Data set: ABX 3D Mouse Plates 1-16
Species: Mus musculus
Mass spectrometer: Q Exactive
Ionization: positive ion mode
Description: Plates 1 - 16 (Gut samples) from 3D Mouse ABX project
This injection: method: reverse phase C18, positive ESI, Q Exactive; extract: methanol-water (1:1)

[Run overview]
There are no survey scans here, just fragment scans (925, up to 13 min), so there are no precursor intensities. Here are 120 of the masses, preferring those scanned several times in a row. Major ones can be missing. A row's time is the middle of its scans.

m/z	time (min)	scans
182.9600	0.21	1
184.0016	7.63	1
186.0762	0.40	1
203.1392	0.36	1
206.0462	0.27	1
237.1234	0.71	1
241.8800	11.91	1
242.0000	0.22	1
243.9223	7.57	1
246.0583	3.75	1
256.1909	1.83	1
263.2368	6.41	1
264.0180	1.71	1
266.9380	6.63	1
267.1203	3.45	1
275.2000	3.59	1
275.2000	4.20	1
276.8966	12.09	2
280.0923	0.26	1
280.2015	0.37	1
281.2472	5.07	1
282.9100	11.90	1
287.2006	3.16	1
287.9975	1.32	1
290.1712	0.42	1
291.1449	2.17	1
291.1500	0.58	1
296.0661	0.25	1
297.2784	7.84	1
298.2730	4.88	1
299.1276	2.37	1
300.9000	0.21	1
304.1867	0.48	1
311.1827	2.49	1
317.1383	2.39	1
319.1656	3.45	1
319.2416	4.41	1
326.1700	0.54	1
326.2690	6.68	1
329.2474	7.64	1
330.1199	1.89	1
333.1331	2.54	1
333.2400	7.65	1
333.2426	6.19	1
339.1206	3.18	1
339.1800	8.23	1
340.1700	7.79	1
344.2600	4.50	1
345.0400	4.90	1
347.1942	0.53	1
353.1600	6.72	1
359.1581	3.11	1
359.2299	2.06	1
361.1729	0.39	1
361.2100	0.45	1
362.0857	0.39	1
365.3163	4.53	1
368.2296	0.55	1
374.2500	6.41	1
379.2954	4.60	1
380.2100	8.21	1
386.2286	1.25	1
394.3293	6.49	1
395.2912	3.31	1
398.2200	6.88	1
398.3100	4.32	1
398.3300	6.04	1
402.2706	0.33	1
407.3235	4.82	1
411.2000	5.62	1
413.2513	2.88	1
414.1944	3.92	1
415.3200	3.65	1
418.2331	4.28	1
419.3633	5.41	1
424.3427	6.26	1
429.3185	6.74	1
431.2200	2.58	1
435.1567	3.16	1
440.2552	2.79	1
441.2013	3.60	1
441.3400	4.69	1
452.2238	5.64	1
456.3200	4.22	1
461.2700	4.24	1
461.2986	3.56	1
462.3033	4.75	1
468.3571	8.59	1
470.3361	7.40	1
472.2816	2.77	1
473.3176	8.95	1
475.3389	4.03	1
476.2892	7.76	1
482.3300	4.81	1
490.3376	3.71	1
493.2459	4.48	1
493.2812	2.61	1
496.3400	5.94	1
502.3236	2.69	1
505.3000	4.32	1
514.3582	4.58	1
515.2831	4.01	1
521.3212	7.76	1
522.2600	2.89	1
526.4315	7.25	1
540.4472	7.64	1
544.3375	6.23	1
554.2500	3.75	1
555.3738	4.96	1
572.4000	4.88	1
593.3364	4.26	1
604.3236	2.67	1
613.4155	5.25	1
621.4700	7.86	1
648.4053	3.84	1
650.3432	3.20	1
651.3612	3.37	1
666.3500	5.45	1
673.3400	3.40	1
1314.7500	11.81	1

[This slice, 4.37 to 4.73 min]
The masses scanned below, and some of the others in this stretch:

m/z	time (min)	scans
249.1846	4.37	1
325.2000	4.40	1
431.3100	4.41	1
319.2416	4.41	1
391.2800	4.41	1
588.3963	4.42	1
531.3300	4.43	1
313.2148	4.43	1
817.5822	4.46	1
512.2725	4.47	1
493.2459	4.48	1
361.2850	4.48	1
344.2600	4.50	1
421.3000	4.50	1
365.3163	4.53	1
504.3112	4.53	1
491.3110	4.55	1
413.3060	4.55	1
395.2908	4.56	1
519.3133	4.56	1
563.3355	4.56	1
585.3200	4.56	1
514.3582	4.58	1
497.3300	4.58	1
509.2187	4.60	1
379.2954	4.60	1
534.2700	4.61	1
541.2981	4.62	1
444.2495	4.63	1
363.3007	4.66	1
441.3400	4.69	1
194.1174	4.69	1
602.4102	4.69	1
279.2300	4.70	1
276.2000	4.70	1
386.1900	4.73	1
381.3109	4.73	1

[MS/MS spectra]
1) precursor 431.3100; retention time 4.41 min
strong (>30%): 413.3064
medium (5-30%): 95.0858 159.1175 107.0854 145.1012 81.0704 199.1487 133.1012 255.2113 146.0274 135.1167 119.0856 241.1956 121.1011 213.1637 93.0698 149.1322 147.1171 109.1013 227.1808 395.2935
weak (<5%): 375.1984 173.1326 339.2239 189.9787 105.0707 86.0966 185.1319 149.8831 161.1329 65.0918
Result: Low-mass fragments fit 159.1175 C12H15+, 149.1322 C11H17+, 147.1171 C11H15+, 145.1012 C11H13+, 135.1167 C10H15+, 133.1012 C10H13+, 121.1011 C9H13+, 119.0856 C9H11+, 109.1013 C8H13+, 107.0854 C8H11+, 95.0858 C7H11+, 93.0698 C7H9+, 81.0704 C6H9+. No confident formula. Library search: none.

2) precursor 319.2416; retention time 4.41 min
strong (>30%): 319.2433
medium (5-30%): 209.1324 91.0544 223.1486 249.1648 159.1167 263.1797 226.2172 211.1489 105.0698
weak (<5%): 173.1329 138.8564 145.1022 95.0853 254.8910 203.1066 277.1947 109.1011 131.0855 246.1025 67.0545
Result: Ion formula probably C24H31+. Estimated probability 0.56.
Peak assignments:
319.2433 C24H31+ (precursor)
277.1947 C21H25+ loss of C3H6
263.1797 C20H23+ loss of C4H8
249.1648 C19H21+ loss of C5H10
223.1486 C17H19+ loss of C7H12
211.1489 C16H19+ loss of C8H12
209.1324 C16H17+ loss of C8H14
173.1329 C13H17+ loss of C11H14
159.1167 C12H15+ loss of C12H16
145.1022 C11H13+ loss of C13H18
131.0855 C10H11+ loss of C14H20
109.1011 C8H13+
105.0698 C8H9+
95.0853 C7H11+
91.0544 C7H7+
67.0545 C5H7+

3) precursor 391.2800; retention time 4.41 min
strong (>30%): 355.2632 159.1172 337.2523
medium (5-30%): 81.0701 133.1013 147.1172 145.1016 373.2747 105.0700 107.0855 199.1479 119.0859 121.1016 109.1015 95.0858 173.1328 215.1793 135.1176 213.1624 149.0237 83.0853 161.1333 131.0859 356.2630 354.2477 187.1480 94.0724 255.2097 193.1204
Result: Low-mass fragments fit 173.1328 C13H17+, 161.1333 C12H17+, 159.1172 C12H15+, 147.1172 C11H15+, 145.1016 C11H13+, 135.1176 C10H15+, 133.1013 C10H13+, 131.0859 C10H11+, 121.1016 C9H13+, 119.0859 C9H11+, 109.1015 C8H13+, 107.0855 C8H11+, 105.0700 C8H9+, 95.0858 C7H11+, 83.0853 C6H11+, 81.0701 C6H9+. No confident formula. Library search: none.

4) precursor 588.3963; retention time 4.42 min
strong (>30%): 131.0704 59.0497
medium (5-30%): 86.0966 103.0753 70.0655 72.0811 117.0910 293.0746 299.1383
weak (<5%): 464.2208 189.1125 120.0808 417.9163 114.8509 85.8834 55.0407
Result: Low-mass fragments fit 131.0704 C6H11O3+, 86.0966 C5H12N+, 72.0811 C4H10N+, 70.0655 C4H8N+, 59.0497 C3H7O+. Often a marker: 86.0966 (leucine or isoleucine immonium); isomers are possible. Formula candidates: C27H58NO12+ 0.44. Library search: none.

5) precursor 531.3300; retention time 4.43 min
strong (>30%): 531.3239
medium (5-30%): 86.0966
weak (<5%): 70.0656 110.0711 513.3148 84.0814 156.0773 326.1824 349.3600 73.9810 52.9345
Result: Low-mass fragments fit 110.0711 C5H8N3+, 86.0966 C5H12N+, 84.0814 C5H10N+, 70.0656 C4H8N+. Often a marker: 110.0711 (histidine immonium), 86.0966 (leucine or isoleucine immonium), 84.0814 (lysine or pipecolate immonium); isomers are possible. No confident formula. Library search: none.

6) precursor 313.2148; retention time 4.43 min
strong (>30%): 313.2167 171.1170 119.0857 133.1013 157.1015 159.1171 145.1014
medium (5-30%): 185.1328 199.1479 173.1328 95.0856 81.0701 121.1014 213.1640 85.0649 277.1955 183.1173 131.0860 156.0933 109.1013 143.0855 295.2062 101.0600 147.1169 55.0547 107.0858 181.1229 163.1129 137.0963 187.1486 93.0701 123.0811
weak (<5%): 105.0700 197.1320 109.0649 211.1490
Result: Ion formula probably C21H29O2+. Estimated probability 0.81.
Peak assignments:
313.2167 C21H29O2+ (precursor)
295.2062 C21H27O+ loss of H2O
277.1955 C21H25+ loss of 2 H2O
213.1640 C16H21+ loss of C5H8O2
199.1479 C15H19+ loss of C6H10O2
197.1320 C15H17+ loss of C6H12O2
187.1486 C14H19+ loss of C7H10O2
185.1328 C14H17+ loss of C7H12O2
183.1173 C14H15+ loss of C7H14O2
181.1229 C11H17O2+ loss of C10H12
173.1328 C13H17+ loss of C8H12O2
171.1170 C13H15+ loss of C8H14O2
163.1129 C11H15O+ loss of C10H14O
159.1171 C12H15+ loss of C9H14O2
157.1015 C12H13+ loss of C9H16O2
156.0933 C12H12+•
147.1169 C11H15+ loss of C10H14O2
145.1014 C11H13+ loss of C10H16O2
143.0855 C11H11+ loss of C10H18O2
137.0963 C9H13O+ loss of C12H16O
133.1013 C10H13+ loss of C11H16O2
131.0860 C10H11+ loss of C11H18O2
123.0811 C8H11O+ loss of C13H18O
121.1014 C9H13+ loss of C12H16O2
119.0857 C9H11+ loss of C12H18O2
109.1013 C8H13+
109.0649 C7H9O+
107.0858 C8H11+
105.0700 C8H9+
101.0600 C5H9O2+
95.0856 C7H11+
93.0701 C7H9+
85.0649 C5H9O+
81.0701 C6H9+
55.0547 C4H7+

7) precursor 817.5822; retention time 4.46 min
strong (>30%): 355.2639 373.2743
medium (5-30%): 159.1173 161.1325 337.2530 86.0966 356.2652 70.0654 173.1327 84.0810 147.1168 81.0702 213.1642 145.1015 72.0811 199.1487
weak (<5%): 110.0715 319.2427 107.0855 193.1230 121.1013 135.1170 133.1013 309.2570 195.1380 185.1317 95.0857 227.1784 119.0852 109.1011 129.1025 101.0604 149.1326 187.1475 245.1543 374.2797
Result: Low-mass fragments fit 173.1327 C13H17+, 161.1325 C12H17+, 159.1173 C12H15+, 147.1168 C11H15+, 145.1015 C11H13+, 86.0966 C5H12N+, 84.0810 C5H10N+, 81.0702 C6H9+, 72.0811 C4H10N+, 70.0654 C4H8N+. No confident formula. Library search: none.

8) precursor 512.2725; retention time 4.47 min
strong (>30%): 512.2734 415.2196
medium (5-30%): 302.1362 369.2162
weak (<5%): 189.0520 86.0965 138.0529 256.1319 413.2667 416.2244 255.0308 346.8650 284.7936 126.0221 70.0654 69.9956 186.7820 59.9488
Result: C26H39N3NaO6+; most likely C26H39N3O6 as [M+Na]+. No structure assigned. Estimated probability 0.94.
Peak assignments:
512.2734 C26H39N3NaO6+ (precursor)
415.2196 C21H32N2NaO5+ loss of C5H7NO
256.1319 C14H19NNaO2+
189.0520 C9H10NaO3+
138.0529 C5H9NNaO2+
86.0965 C5H12N+
70.0654 C4H8N+

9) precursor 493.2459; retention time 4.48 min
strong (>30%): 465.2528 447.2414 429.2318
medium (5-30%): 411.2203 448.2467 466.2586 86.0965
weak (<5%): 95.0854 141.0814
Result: Losses from the precursor: CO to 465.2528, CH2O2 to 447.2414, CH2O2 + H2O to 429.2318. Low-mass fragments fit 86.0965 C5H12N+. Formula candidates: C30H34N2NaO3+ 0.12. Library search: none.

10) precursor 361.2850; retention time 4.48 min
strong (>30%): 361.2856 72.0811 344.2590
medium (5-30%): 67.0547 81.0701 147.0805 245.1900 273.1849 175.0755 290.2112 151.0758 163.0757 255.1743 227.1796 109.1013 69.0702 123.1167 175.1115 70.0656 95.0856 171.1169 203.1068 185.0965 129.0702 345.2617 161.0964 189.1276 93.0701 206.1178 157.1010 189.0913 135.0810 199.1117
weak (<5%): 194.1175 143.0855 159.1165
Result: Composition C22H37N2O2+; not identified further. Estimated probability 0.99.
Peak assignments:
361.2856 C22H37N2O2+ (precursor)
344.2590 C22H34NO2+ loss of NH3
290.2112 C18H28NO2+ loss of C4H9N
273.1849 C18H25O2+ loss of C4H12N2
245.1900 C17H25O+ loss of C5H12N2O
227.1796 C17H23+ loss of C5H14N2O2
206.1178 C12H16NO2+ loss of C10H21N
203.1068 C13H15O2+ loss of C9H22N2
194.1175 C11H16NO2+ loss of C11H21N
189.1276 C13H17O+ loss of C9H20N2O
189.0913 C12H13O2+ loss of C10H24N2
185.0965 C13H13O+
175.1115 C12H15O+ loss of C10H22N2O
175.0755 C11H11O2+ loss of C11H26N2
171.1169 C13H15+ loss of C9H22N2O2
163.0757 C10H11O2+ loss of C12H26N2
161.0964 C11H13O+
159.1165 C12H15+
157.1010 C12H13+
151.0758 C9H11O2+
147.0805 C10H11O+
143.0855 C11H11+
135.0810 C9H11O+
129.0702 C10H9+
123.1167 C9H15+
109.1013 C8H13+
95.0856 C7H11+
93.0701 C7H9+
81.0701 C6H9+
72.0811 C4H10N+
70.0656 C4H8N+
69.0702 C5H9+
67.0547 C5H7+

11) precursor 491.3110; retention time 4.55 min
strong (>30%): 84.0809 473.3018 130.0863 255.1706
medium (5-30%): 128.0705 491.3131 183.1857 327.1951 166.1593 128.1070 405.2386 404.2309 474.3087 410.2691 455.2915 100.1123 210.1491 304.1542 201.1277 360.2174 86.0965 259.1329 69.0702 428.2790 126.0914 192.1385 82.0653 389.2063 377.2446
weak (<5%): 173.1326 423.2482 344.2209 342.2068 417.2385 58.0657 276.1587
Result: Ion formula probably C27H43N2O6+. Estimated probability 0.77.
Peak assignments:
491.3131 C27H43N2O6+ (precursor)
474.3087 C27H42N2O5+•
473.3018 C27H41N2O5+ loss of H2O
455.2915 C27H39N2O4+ loss of 2 H2O
428.2790 C26H38NO4+ loss of CH5NO2
423.2482 C22H35N2O6+ loss of C5H8
410.2691 C26H36NO3+
405.2386 C22H33N2O5+ loss of C5H10O
404.2309 C22H32N2O5+•
389.2063 C21H29N2O5+ loss of C6H14O
377.2446 C21H33N2O4+ loss of C6H10O2
360.2174 C21H30NO4+ loss of C6H13NO2
344.2209 C21H30NO3+ loss of C6H13NO3
327.1951 C21H27O3+ loss of C6H16N2O3
304.1542 C17H22NO4+ loss of C10H21NO2
259.1329 C16H19O3+
255.1706 C13H23N2O3+
210.1491 C12H20NO2+
201.1277 C14H17O+
192.1385 C12H18NO+
183.1857 C11H23N2+
173.1326 C13H17+
166.1593 C11H20N+
130.0863 C6H12NO2+
128.1070 C7H14NO+
128.0705 C6H10NO2+
126.0914 C7H12NO+
100.1123 C6H14N+
86.0965 C5H12N+
84.0809 C5H10N+
82.0653 C5H8N+
69.0702 C5H9+

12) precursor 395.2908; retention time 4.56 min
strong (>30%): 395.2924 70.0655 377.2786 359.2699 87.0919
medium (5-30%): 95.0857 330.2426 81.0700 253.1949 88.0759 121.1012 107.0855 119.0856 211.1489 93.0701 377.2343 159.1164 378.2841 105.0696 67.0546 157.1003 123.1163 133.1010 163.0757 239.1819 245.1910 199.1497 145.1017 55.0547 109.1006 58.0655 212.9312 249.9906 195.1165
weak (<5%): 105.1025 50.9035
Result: Composition C22H39N2O4+; not identified further. Estimated probability 0.97.
Peak assignments:
395.2924 C22H39N2O4+ (precursor)
377.2786 C22H37N2O3+ loss of H2O
359.2699 C22H35N2O2+ loss of 2 H2O
330.2426 C21H32NO2+
253.1949 C19H25+
245.1910 C17H25O+ loss of C5H14N2O3
211.1489 C16H19+
195.1165 C15H15+
163.0757 C10H11O2+
159.1164 C12H15+
145.1017 C11H13+
133.1010 C10H13+
123.1163 C9H15+
121.1012 C9H13+
119.0856 C9H11+
109.1006 C8H13+
107.0855 C8H11+
105.1025 C4H13N2O+
105.0696 C8H9+
95.0857 C7H11+
93.0701 C7H9+
88.0759 C4H10NO+
87.0919 C4H11N2+
81.0700 C6H9+
70.0655 C4H8N+
67.0546 C5H7+
58.0655 C3H8N+
55.0547 C4H7+

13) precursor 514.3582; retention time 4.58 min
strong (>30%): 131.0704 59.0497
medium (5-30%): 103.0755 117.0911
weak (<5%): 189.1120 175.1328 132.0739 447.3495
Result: C24H52NO10+; most likely C24H48O10 as [M+NH4]+. No structure assigned. Estimated probability 0.98.
Possible structures for C24H48O10 [M+NH4]+ (probability):
CC(O)COC(C)COC(C)COC(C)COC(C)COC(C)COC(C)COC(C)C(=O)O (in silico) (0.16)
CC(O)COC(C)COC(C)COC(C)C(=O)OC(C)COC(C)COC(C)COC(C)CO (0.08)
CC(O)COC(C)COC(C)COC(C)COC(C)COC(C)COC(C)COCCC(=O)O (0.04)
not listed (0.72)
Peak assignments:
131.0704 C6H11O3+
117.0911 C6H13O2+
103.0755 C5H11O2+
59.0497 C3H7O+

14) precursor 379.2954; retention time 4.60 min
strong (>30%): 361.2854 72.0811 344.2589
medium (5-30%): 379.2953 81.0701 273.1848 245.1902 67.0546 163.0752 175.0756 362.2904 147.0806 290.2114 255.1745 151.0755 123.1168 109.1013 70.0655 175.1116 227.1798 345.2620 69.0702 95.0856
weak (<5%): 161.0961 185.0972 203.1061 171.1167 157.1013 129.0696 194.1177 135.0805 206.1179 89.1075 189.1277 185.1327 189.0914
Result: C22H39N2O3+; most likely C22H38N2O3 as [M+H]+. No structure assigned. Estimated probability 0.89.
Peak assignments:
379.2953 C22H39N2O3+ (precursor)
361.2854 C22H37N2O2+ loss of H2O
344.2589 C22H34NO2+ loss of H2O + NH3
290.2114 C18H28NO2+ loss of C4H11NO
245.1902 C17H25O+ loss of C5H14N2O2
203.1061 C13H15O2+
185.0972 C13H13O+
175.1116 C12H15O+
175.0756 C11H11O2+
171.1167 C13H15+
163.0752 C10H11O2+
161.0961 C11H13O+
151.0755 C9H11O2+
147.0806 C10H11O+
123.1168 C9H15+
109.1013 C8H13+
95.0856 C7H11+
81.0701 C6H9+
72.0811 C4H10N+
70.0655 C4H8N+
69.0702 C5H9+
67.0546 C5H7+

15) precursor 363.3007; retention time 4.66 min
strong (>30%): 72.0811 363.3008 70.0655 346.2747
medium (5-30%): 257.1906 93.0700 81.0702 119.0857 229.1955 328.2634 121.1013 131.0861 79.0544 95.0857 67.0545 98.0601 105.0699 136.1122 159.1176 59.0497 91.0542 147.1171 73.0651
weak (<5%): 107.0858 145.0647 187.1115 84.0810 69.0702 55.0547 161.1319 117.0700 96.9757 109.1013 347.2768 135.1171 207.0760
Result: Ion formula probably C22H39N2O2+. Estimated probability 0.76.
Peak assignments:
363.3008 C22H39N2O2+ (precursor)
346.2747 C22H36NO2+ loss of NH3
328.2634 C22H34NO+ loss of H2O + NH3
229.1955 C17H25+ loss of C5H14N2O2
187.1115 C13H15O+
159.1176 C12H15+
147.1171 C11H15+
145.0647 C10H9O+
136.1122 C9H14N+
131.0861 C10H11+
121.1013 C9H13+
119.0857 C9H11+
107.0858 C8H11+
105.0699 C8H9+
98.0601 C5H8NO+
95.0857 C7H11+
93.0700 C7H9+
91.0542 C7H7+
84.0810 C5H10N+
81.0702 C6H9+
79.0544 C6H7+
73.0651 C4H9O+
72.0811 C4H10N+
70.0655 C4H8N+
69.0702 C5H9+
67.0545 C5H7+
59.0497 C3H7O+

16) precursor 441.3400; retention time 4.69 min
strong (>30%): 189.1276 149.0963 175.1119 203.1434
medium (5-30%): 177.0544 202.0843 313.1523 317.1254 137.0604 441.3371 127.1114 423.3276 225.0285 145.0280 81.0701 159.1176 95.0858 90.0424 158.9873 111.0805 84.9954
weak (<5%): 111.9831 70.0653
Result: Low-mass fragments fit 159.1176 C12H15+, 149.0963 C10H13O+, 137.0604 C8H9O2+, 111.0805 C7H11O+, 95.0858 C7H11+, 81.0701 C6H9+. No confident formula. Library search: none.

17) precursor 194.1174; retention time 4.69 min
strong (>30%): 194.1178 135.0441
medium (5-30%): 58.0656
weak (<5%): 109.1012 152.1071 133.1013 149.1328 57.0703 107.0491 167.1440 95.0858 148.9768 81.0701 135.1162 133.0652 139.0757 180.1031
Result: Composition C11H16NO2+; not identified further. Estimated probability 1.00.
Peak assignments:
194.1178 C11H16NO2+ (precursor)
152.1071 C9H14NO+ loss of C2H2O
135.0441 C8H7O2+ loss of C3H9N
133.1013 C10H13+ loss of CH3NO2
109.1012 C8H13+ loss of C3H3NO2
107.0491 C7H7O+ loss of C4H9NO
58.0656 C3H8N+ loss of C8H8O2
57.0703 C4H9+ loss of C7H7NO2

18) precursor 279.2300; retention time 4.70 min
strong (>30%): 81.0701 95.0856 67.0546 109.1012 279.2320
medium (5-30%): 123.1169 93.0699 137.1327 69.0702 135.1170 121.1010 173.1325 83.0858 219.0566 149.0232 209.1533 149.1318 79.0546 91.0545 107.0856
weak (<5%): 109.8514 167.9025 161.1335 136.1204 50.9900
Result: Composition C18H31O2+; not identified further. Estimated probability 1.00.
Peak assignments:
279.2320 C18H31O2+ (precursor)
209.1533 C13H21O2+ loss of C5H10
161.1335 C12H17+ loss of C6H14O2
149.1318 C11H17+ loss of C7H14O2
137.1327 C10H17+ loss of C8H14O2
135.1170 C10H15+ loss of C8H16O2
123.1169 C9H15+ loss of C9H16O2
121.1010 C9H13+ loss of C9H18O2
109.1012 C8H13+ loss of C10H18O2
107.0856 C8H11+ loss of C10H20O2
95.0856 C7H11+ loss of C11H20O2
93.0699 C7H9+ loss of C11H22O2
91.0545 C7H7+ loss of C11H24O2
83.0858 C6H11+ loss of C12H20O2
81.0701 C6H9+ loss of C12H22O2
79.0546 C6H7+
69.0702 C5H9+
67.0546 C5H7+

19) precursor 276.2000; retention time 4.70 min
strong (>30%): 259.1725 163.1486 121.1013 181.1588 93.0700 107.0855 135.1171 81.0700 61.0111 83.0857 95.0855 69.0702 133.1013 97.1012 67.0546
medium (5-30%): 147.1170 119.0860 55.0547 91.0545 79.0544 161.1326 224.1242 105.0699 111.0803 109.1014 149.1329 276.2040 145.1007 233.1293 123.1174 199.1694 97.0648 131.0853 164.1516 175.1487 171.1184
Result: Formula candidates: C14H30NO2S+ 0.54. Top candidate: [M+H]+ of C14H29NO2S. Under C14H30NO2S+: assigned ions: 259.1725 C14H27O2S+, 199.1694 C12H23O2+, 181.1588 C12H21O+, 175.1487 C13H19+, 163.1486 C12H19+, 161.1326 C12H17+, 149.1329 C11H17+, 147.1170 C11H15+, 145.1007 C11H13+, 135.1171 C10H15+, 133.1013 C10H13+, 131.0853 C10H11+, 123.1174 C9H15+, 121.1013 C9H13+, 119.0860 C9H11+, 111.0803 C7H11O+, 109.1014 C8H13+, 107.0855 C8H11+, 105.0699 C8H9+, 97.1012 C7H13+, 97.0648 C6H9O+, 95.0855 C7H11+, 93.0700 C7H9+, 91.0545 C7H7+, 83.0857 C6H11+, 81.0700 C6H9+, 79.0544 C6H7+, 69.0702 C5H9+, 67.0546 C5H7+, 61.0111 C2H5S+, 55.0547 C4H7+. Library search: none.

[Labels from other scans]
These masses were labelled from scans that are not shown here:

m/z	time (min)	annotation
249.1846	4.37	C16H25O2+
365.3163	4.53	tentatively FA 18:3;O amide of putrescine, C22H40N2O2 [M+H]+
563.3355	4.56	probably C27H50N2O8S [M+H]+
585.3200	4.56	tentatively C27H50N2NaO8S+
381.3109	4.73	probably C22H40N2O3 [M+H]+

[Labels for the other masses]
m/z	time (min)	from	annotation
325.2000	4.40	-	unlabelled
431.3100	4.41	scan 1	unlabelled
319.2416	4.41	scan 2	tentatively C24H31+
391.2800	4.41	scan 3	unlabelled
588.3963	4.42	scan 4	unlabelled
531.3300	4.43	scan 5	unlabelled
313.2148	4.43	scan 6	tentatively C21H29O2+
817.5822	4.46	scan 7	unlabelled
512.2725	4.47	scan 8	probably C26H39N3O6 [M+Na]+
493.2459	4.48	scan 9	unlabelled
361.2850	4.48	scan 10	C22H37N2O2+
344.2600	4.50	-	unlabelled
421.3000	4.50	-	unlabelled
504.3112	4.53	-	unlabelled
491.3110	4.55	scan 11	tentatively C27H43N2O6+
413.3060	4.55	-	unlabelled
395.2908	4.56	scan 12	C22H39N2O4+
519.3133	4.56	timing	probably [M+Na]+ of the molecule that gives 514.3582 (C24H48O10)
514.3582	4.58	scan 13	probably C24H48O10 [M+NH4]+
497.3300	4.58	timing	probably [M+H]+ of the molecule that gives 514.3582 (C24H48O10)
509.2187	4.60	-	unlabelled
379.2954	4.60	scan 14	probably C22H38N2O3 [M+H]+
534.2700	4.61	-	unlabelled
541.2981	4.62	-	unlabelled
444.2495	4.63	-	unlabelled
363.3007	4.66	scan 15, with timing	probably [M+H-H2O]+ of the molecule that gives 381.3109 (C22H40N2O3)
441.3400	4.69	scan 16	unlabelled
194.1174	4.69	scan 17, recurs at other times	C11H16NO2+ (perhaps background, or a peak's tail)
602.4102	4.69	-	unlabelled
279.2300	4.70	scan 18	C18H31O2+
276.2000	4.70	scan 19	unlabelled
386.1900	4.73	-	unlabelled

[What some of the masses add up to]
- At 4.58 min, 3 masses probably come from one molecule, C24H48O10: 514.3582 [M+NH4]+, 497.3300 [M+H]+ and 519.3133 [M+Na]+.
- At 4.73 min, 2 masses probably come from one molecule, C22H40N2O3: 381.3109 [M+H]+ and 363.3007 [M+H-H2O]+.